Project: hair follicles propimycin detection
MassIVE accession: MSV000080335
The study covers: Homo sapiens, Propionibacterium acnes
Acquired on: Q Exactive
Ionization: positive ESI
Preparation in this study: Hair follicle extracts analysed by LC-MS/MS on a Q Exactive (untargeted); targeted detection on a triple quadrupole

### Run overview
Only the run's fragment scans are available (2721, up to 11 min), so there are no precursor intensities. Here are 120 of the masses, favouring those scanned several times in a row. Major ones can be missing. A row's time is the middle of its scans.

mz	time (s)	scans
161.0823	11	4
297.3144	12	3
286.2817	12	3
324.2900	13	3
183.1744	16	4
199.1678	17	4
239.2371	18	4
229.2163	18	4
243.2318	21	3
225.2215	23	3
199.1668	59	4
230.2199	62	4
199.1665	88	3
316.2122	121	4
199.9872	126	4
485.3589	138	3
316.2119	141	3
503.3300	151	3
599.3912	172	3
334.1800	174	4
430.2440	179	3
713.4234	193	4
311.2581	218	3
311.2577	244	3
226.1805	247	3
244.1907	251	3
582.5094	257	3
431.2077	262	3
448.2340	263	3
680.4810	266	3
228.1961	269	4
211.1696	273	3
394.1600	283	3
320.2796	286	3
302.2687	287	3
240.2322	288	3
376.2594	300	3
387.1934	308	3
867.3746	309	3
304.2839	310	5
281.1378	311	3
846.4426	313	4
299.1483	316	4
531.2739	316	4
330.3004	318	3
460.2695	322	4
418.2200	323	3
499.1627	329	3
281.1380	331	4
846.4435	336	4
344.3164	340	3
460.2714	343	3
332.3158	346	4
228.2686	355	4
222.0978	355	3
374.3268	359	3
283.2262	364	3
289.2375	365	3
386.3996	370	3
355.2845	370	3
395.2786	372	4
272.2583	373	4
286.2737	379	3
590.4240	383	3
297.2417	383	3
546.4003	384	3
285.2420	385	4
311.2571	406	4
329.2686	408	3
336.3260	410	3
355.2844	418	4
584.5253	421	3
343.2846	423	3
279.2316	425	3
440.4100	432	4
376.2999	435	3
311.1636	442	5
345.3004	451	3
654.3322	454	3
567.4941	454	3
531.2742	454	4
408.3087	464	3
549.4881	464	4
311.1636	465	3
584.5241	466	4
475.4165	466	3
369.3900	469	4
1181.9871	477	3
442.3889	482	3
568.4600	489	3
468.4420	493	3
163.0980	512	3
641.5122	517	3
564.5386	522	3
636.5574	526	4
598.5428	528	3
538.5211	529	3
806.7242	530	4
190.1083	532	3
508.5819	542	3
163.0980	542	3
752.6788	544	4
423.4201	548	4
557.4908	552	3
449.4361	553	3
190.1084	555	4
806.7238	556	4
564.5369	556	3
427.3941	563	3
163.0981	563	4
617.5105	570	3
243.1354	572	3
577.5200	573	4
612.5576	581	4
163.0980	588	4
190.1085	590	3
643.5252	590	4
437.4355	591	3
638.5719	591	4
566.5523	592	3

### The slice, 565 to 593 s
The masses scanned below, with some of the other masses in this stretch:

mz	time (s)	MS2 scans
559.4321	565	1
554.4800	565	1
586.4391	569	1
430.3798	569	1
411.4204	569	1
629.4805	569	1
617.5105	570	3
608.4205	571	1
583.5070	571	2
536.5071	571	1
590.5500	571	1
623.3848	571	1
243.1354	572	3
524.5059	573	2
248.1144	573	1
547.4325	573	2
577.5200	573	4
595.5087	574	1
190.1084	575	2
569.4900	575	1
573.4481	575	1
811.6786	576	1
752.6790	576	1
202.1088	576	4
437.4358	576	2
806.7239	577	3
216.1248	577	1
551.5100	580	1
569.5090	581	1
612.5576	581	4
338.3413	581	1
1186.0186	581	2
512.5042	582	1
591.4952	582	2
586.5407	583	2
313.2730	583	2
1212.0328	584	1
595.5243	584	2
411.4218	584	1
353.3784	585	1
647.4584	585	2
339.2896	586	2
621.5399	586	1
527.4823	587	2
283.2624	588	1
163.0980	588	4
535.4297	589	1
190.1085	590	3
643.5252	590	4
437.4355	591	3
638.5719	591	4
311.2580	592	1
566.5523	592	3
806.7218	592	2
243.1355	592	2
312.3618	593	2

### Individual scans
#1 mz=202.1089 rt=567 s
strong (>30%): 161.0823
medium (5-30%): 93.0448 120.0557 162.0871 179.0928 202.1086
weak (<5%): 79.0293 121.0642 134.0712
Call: Composition C10H12N5+; not identified further.
Peak assignments:
- 202.1086: C10H12N5+ precursor
- 161.0823: C8H9N4+ (C2H3N lost)
- 134.0712: C7H8N3+ (C3H4N2 lost)
- 120.0557: C6H6N3+ (C4H6N2 lost)
- 93.0448: C5H5N2+
- 79.0293: C4H3N2+

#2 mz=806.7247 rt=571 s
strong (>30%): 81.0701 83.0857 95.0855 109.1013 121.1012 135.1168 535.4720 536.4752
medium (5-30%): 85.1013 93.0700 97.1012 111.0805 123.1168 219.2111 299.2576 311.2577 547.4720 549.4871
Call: triacylglycerol; TG 47:2; C50H92O6; [M+NH4]+.
Peak assignments:
- 549.4871: C35H65O4+
- 547.4720: C35H63O4+
- 535.4720: C34H63O4+
- 311.2577: C19H35O3+
- 299.2576: C18H35O3+
- 219.2111: C16H27+
- 111.0805: C7H11O+
- 109.1013: C8H13+
- 97.1012: C7H13+
- 95.0855: C7H11+
- 93.0700: C7H9+
- 85.1013: C6H13+
- 83.0857: C6H11+
- 81.0701: C6H9+

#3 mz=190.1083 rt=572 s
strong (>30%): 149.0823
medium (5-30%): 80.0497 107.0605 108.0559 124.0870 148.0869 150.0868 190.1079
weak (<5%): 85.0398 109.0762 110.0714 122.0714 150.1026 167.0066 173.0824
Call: Composition C9H12N5+; not identified further.
Peak assignments:
- 190.1079: C9H12N5+ precursor
- 173.0824: C9H9N4+ (NH3 lost)
- 149.0823: C7H9N4+ (C2H3N lost)
- 148.0869: C8H10N3+ (CH2N2 lost)
- 124.0870: C6H10N3+ (C3H2N2 lost)
- 108.0559: C5H6N3+ (C4H6N2 lost)
- 107.0605: C6H7N2+ (C3H5N3 lost)
- 80.0497: C5H6N+

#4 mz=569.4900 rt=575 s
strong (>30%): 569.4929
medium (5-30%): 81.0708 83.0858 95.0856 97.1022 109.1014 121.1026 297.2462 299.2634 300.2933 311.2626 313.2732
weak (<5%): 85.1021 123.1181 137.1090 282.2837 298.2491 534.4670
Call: Fragments with one fitting formula: 109.1014 C8H13+, 95.0856 C7H11+, 85.1021 C6H13+, 83.0858 C6H11+, 81.0708 C6H9+.

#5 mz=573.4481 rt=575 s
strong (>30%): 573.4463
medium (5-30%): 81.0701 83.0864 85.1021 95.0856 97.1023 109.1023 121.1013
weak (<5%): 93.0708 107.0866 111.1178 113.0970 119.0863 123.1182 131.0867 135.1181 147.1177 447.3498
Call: Ion C34H62NaO5+, likely [M+Na]+ of C34H62O5; structure open.
Peak assignments:
- 573.4463: C34H62NaO5+ precursor
- 147.1177: C11H15+
- 119.0863: C9H11+
- 113.0970: C7H13O+
- 111.1178: C8H15+
- 95.0856: C7H11+
- 93.0708: C7H9+
- 85.1021: C6H13+
- 83.0864: C6H11+
- 81.0701: C6H9+

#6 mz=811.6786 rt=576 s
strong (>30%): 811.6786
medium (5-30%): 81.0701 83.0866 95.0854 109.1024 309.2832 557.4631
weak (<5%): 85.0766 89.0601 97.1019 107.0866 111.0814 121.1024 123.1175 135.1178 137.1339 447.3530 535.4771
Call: Elutes with scan 2, and together they fit one molecule, C50H92O6, as [M+NH4]+ there and [M+Na]+ here. Going by this scan only: Best ion formula, uncertain: C52H91O6+. A better scan would help confirm this.

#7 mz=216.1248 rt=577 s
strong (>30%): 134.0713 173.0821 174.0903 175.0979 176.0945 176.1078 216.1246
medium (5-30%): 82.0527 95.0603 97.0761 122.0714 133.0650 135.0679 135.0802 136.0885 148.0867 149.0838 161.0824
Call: Best ion formula, uncertain: C11H14N5+. This spectrum alone may not be enough to confirm it.
Peak assignments:
- 216.1246: C11H14N5+ precursor
- 175.0979: C9H11N4+ (C2H3N lost)
- 174.0903: C9H10N4+•
- 173.0821: C9H9N4+ (C2H5N lost)
- 161.0824: C8H9N4+ (C3H5N lost)
- 148.0867: C8H10N3+ (C3H4N2 lost)
- 134.0713: C7H8N3+ (C4H6N2 lost)
- 122.0714: C6H8N3+ (C5H6N2 lost)
- 97.0761: C5H9N2+
- 95.0603: C5H7N2+

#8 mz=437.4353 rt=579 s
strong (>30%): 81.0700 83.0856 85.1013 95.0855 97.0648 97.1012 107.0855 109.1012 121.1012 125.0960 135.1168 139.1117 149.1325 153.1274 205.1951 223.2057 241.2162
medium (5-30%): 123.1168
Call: Tentative formulas, best first: C29H57O2+ 0.85. Under C29H57O2+: peaks explained: 241.2162 C15H29O2+, 223.2057 C15H27O+, 205.1951 C15H25+, 153.1274 C10H17O+, 139.1117 C9H15O+, 125.0960 C8H13O+, 109.1012 C8H13+, 107.0855 C8H11+, 97.1012 C7H13+, 97.0648 C6H9O+, 95.0855 C7H11+, 85.1013 C6H13+, 83.0856 C6H11+, 81.0700 C6H9+.

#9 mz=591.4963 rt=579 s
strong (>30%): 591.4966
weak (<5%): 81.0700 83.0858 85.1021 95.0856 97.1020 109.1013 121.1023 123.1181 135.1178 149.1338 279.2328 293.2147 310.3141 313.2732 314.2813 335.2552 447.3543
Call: Best ion formula, uncertain: C35H68NaO5+.
Peak assignments:
- 591.4966: C35H68NaO5+ precursor
- 335.2552: C19H36NaO3+
- 313.2732: C19H37O3+
- 279.2328: C18H31O2+
- 109.1013: C8H13+
- 97.1020: C7H13+
- 95.0856: C7H11+
- 85.1021: C6H13+
- 83.0858: C6H11+
- 81.0700: C6H9+

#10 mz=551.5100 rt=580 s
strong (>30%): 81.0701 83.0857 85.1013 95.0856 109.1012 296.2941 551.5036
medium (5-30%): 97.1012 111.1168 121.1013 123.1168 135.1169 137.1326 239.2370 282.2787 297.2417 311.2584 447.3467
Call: Fragments with one fitting formula: 137.1326 C10H17+, 111.1168 C8H15+, 109.1012 C8H13+, 97.1012 C7H13+, 95.0856 C7H11+, 85.1013 C6H13+, 83.0857 C6H11+, 81.0701 C6H9+.

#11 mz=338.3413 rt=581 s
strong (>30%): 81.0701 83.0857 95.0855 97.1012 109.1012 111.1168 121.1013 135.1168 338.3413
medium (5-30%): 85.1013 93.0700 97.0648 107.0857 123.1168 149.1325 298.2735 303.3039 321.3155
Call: Ion C22H44NO+, likely [M+H]+ of C22H43NO; structure open. Class: Fatty Acyls.
Peak assignments:
- 338.3413: C22H44NO+ precursor
- 321.3155: C22H41O+ (NH3 lost)
- 303.3039: C22H39+ (H2O + NH3 lost)
- 111.1168: C8H15+
- 109.1012: C8H13+
- 107.0857: C8H11+
- 97.1012: C7H13+
- 97.0648: C6H9O+
- 95.0855: C7H11+
- 93.0700: C7H9+
- 85.1013: C6H13+
- 83.0857: C6H11+
- 81.0701: C6H9+

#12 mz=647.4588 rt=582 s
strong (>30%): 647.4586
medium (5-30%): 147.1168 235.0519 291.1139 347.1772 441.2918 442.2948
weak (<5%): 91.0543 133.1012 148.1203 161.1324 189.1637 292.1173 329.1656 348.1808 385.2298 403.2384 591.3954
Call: Tentatively Irgafos 168, CC(C)(C)c1ccc(OP(Oc2ccc(C(C)(C)C)cc2C(C)(C)C)Oc2ccc(C(C)(C)C)cc2C(C)(C)C)c(C(C)(C)C)c1 (C42H63O3P, [M+H]+). Class: Benzene and substituted derivatives.
Possible structures for C42H63O3P [M+H]+ (probability):
- Irgafos 168, CC(C)(C)c1ccc(OP(Oc2ccc(C(C)(C)C)cc2C(C)(C)C)Oc2ccc(C(C)(C)C)cc2C(C)(C)C)c(C(C)(C)C)c1, p=0.60
- tris(3,5-ditert-butylphenyl) phosphite, CC(C)(C)c1cc(OP(Oc2cc(C(C)(C)C)cc(C(C)(C)C)c2)Oc2cc(C(C)(C)C)cc(C(C)(C)C)c2)cc(C(C)(C)C)c1, p=0.04
- something else, p=0.36
Peak assignments:
- 647.4586: C42H64O3P+ precursor
- 591.3954: C38H56O3P+ (C4H8 lost)
- 403.2384: C24H36O3P+
- 347.1772: C20H28O3P+
- 291.1139: C16H20O3P+
- 235.0519: C12H12O3P+
- 189.1637: C14H21+
- 161.1324: C12H17+
- 147.1168: C11H15+
- 133.1012: C10H13+
- 91.0543: C7H7+

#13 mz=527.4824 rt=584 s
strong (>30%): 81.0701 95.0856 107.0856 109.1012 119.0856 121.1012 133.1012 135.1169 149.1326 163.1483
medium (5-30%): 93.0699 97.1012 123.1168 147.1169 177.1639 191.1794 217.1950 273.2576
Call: Formula C36H62O2 ([M+H]+), rings plus double bonds: 6. No structure assigned.
Peak assignments:
- 273.2576: C20H33+
- 217.1950: C16H25+
- 191.1794: C14H23+
- 177.1639: C13H21+
- 163.1483: C12H19+
- 147.1169: C11H15+
- 133.1012: C10H13+
- 119.0856: C9H11+
- 109.1012: C8H13+
- 107.0856: C8H11+
- 97.1012: C7H13+
- 95.0856: C7H11+
- 93.0699: C7H9+
- 81.0701: C6H9+

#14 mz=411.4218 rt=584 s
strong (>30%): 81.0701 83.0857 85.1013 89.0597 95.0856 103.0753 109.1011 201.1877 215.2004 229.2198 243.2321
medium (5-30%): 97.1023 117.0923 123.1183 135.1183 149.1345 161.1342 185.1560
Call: Best ion formula, uncertain: C27H55O2+.
Possible structures for C27H54O2 [M+H]+ (probability):
- tetradecyl 11-methyldodecanoate, CCCCCCCCCCCCCCOC(=O)CCCCCCCCCC(C)C, p=0.06
- 12-methyltridecyl 11-methyldodecanoate, CC(C)CCCCCCCCCCCOC(=O)CCCCCCCCCC(C)C, p=0.05
- something else, p=0.89
Peak assignments:
- 243.2321: C15H31O2+
- 215.2004: C13H27O2+
- 109.1011: C8H13+
- 103.0753: C5H11O2+
- 95.0856: C7H11+
- 85.1013: C6H13+
- 83.0857: C6H11+
- 81.0701: C6H9+

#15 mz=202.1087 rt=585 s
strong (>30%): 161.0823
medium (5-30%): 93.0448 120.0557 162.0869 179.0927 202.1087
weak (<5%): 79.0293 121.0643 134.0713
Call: Composition C10H12N5+; not identified further.
Peak assignments:
- 202.1087: C10H12N5+ precursor
- 161.0823: C8H9N4+ (C2H3N lost)
- 134.0713: C7H8N3+ (C3H4N2 lost)
- 120.0557: C6H6N3+ (C4H6N2 lost)
- 93.0448: C5H5N2+

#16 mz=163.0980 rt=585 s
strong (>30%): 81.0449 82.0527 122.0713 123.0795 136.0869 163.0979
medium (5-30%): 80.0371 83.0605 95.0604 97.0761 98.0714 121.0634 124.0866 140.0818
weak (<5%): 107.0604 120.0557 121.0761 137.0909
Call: Composition C8H11N4+; not identified further.
Peak assignments:
- 163.0979: C8H11N4+ precursor
- 136.0869: C7H10N3+ (HCN lost)
- 124.0866: C6H10N3+ (C2HN lost)
- 123.0795: C6H9N3+•
- 122.0713: C6H8N3+ (C2H3N lost)
- 121.0761: C7H9N2+ (CH2N2 lost)
- 98.0714: C4H8N3+ (C4H3N lost)
- 97.0761: C5H9N2+ (C3H2N2 lost)
- 95.0604: C5H7N2+ (C3H4N2 lost)
- 83.0605: C4H7N2+ (C4H4N2 lost)
- 81.0449: C4H5N2+ (C4H6N2 lost)
- 80.0371: C4H4N2+•

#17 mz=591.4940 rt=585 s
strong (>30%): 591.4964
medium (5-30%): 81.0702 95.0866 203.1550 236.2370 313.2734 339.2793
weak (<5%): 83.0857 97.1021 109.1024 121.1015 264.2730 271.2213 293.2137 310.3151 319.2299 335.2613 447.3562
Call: Composition C35H68NaO5+; not identified further. A better scan would help confirm this.

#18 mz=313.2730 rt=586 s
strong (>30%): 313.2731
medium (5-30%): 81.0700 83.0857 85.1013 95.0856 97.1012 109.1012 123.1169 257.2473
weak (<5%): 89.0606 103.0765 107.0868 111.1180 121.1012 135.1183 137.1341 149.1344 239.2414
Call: Probably MG 16:0, C19H38O4, as [M+H-H2O]+.
Peak assignments:
- 313.2731: C19H37O3+ precursor
- 257.2473: C16H33O2+ (C3H4O lost)
- 109.1012: C8H13+
- 97.1012: C7H13+
- 95.0856: C7H11+
- 85.1013: C6H13+
- 83.0857: C6H11+
- 81.0700: C6H9+

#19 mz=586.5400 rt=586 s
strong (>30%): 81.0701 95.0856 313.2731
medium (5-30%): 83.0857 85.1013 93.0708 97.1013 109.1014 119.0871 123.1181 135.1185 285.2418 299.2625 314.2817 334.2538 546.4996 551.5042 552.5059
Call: Fragments are those of a diacylglycerol. Mass fits DG 16:0_16:0, C35H68O5, as [M+NH4]+.
Peak assignments:
- 551.5042: C35H67O4+ (H2O + NH3 lost)
- 313.2731: C19H37O3+
- 299.2625: C21H33N+•
- 285.2418: C17H33O3+
- 109.1014: C8H13+
- 97.1013: C7H13+
- 95.0856: C7H11+
- 93.0708: C7H9+
- 85.1013: C6H13+
- 83.0857: C6H11+
- 81.0701: C6H9+

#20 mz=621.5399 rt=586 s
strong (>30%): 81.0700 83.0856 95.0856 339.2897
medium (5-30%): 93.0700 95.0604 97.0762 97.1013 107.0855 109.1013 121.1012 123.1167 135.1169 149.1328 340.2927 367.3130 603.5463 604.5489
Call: Fragments with one fitting formula: 109.1013 C8H13+, 107.0855 C8H11+, 97.1013 C7H13+, 97.0762 C5H9N2+, 95.0856 C7H11+, 95.0604 C5H7N2+, 93.0700 C7H9+, 83.0856 C6H11+, 81.0700 C6H9+.

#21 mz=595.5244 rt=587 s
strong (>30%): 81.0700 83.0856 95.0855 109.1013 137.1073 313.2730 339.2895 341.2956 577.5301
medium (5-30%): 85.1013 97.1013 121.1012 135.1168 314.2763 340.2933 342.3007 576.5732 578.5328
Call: Fragments with one fitting formula: 137.1073 C8H13N2+, 109.1013 C8H13+, 97.1013 C7H13+, 95.0855 C7H11+, 85.1013 C6H13+, 83.0856 C6H11+, 81.0700 C6H9+.

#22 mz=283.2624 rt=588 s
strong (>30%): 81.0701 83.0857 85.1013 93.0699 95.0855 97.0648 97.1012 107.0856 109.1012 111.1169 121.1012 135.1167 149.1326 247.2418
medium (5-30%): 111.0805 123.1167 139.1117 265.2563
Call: Level 3: C18H34O2 | [M+H]+ | FA 18:1 or isomer.
Peak assignments:
- 247.2418: C18H31+ (2 H2O lost)
- 139.1117: C9H15O+
- 111.1169: C8H15+
- 111.0805: C7H11O+
- 109.1012: C8H13+
- 107.0856: C8H11+
- 97.1012: C7H13+
- 97.0648: C6H9O+
- 95.0855: C7H11+
- 93.0699: C7H9+
- 85.1013: C6H13+
- 83.0857: C6H11+
- 81.0701: C6H9+

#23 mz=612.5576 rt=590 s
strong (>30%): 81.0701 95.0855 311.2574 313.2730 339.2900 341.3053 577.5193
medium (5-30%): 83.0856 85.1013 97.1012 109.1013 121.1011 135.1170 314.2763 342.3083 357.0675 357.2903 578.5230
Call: diacylglycerol; DG 34:1; C37H70O5; [M+NH4]+.
Peak assignments:
- 577.5193: C37H69O4+ (H2O + NH3 lost)
- 341.3053: C21H41O3+
- 339.2900: C21H39O3+
- 313.2730: C19H37O3+
- 311.2574: C19H35O3+
- 109.1013: C8H13+
- 97.1012: C7H13+
- 95.0855: C7H11+
- 85.1013: C6H13+
- 83.0856: C6H11+
- 81.0701: C6H9+

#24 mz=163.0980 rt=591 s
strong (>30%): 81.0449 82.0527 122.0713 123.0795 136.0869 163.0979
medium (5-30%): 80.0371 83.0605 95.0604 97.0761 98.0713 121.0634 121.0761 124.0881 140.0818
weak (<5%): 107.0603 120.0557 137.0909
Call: Composition C8H11N4+; not identified further.
Peak assignments:
- 163.0979: C8H11N4+ precursor
- 136.0869: C7H10N3+ (HCN lost)
- 123.0795: C6H9N3+•
- 122.0713: C6H8N3+ (C2H3N lost)
- 121.0761: C7H9N2+ (CH2N2 lost)
- 120.0557: C6H6N3+ (C2H5N lost)
- 98.0713: C4H8N3+ (C4H3N lost)
- 97.0761: C5H9N2+ (C3H2N2 lost)
- 95.0604: C5H7N2+ (C3H4N2 lost)
- 83.0605: C4H7N2+ (C4H4N2 lost)
- 81.0449: C4H5N2+ (C4H6N2 lost)

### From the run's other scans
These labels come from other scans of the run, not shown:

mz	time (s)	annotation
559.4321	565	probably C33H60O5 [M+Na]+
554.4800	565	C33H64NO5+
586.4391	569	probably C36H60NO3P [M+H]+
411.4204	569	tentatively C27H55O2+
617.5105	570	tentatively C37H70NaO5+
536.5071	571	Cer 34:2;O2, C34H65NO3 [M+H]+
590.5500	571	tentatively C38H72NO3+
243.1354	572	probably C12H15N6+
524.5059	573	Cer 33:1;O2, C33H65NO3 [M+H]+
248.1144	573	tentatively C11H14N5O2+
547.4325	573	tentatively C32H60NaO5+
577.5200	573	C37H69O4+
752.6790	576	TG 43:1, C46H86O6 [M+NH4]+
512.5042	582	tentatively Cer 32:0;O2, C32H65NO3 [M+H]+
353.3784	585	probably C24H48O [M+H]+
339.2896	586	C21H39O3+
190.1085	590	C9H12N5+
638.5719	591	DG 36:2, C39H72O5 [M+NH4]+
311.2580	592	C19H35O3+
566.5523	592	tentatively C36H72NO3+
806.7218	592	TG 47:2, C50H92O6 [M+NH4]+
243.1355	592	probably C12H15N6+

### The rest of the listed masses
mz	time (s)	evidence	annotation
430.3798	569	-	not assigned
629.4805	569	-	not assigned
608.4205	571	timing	probably [M+Na]+ of the molecule that gives 586.4391 (C36H60NO3P)
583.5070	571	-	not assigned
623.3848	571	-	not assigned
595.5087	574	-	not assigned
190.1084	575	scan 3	C9H12N5+
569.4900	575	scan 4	not assigned
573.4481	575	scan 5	probably C34H62O5 [M+Na]+
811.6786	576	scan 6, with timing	tentatively C52H91O6+, though it may just be [M+Na]+ of the molecule that gives 806.7239 (TG 47:2)
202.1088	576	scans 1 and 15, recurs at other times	C10H12N5+ (perhaps background, or a peak's tail)
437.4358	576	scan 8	not assigned
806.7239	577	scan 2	TG 47:2, C50H92O6 [M+NH4]+
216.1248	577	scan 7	tentatively C11H14N5+
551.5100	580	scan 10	not assigned
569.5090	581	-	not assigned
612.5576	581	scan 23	DG 34:1, C37H70O5 [M+NH4]+
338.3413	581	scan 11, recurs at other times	probably C22H43NO [M+H]+ (perhaps background, or a peak's tail)
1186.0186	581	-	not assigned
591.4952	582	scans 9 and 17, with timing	probably [M+Na]+ of the molecule that gives 586.5407 (DG 16:0_16:0)
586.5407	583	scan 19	DG 16:0_16:0, C35H68O5 [M+NH4]+
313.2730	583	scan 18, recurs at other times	likely MG 16:0, C19H38O4 [M+H-H2O]+ (perhaps background, or a peak's tail)
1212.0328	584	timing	probably [2M+Na]+ of the molecule that gives 612.5576 (DG 34:1)
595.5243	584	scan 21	not assigned
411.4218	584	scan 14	tentatively C27H55O2+
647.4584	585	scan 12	tentatively Irgafos 168, C42H63O3P [M+H]+, usually a lab contaminant
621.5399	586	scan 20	not assigned
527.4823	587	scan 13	probably C36H62O2 [M+H]+
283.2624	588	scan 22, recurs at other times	tentatively FA 18:1 or an isomer, C18H34O2 [M+H]+ (perhaps background, or a peak's tail)
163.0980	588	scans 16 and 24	C8H11N4+
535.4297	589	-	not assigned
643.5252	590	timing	probably [M+Na]+ of the molecule that gives 638.5719 (DG 36:2)
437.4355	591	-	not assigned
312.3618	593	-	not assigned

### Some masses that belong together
- At 569 s, 2 masses probably come from one molecule, C36H60NO3P: 586.4391 [M+H]+ and 608.4205 [M+Na]+.
- At 581 s, 2 masses probably come from one molecule, DG 34:1 (C37H70O5): 612.5576 [M+NH4]+ and 1212.0328 [2M+Na]+.
- At 583 s, 2 masses probably come from one molecule, DG 16:0_16:0 (C35H68O5): 586.5407 [M+NH4]+ and 591.4952 [M+Na]+.
- At 591 s, 2 masses probably come from one molecule, DG 36:2 (C39H72O5): 638.5719 [M+NH4]+ and 643.5252 [M+Na]+.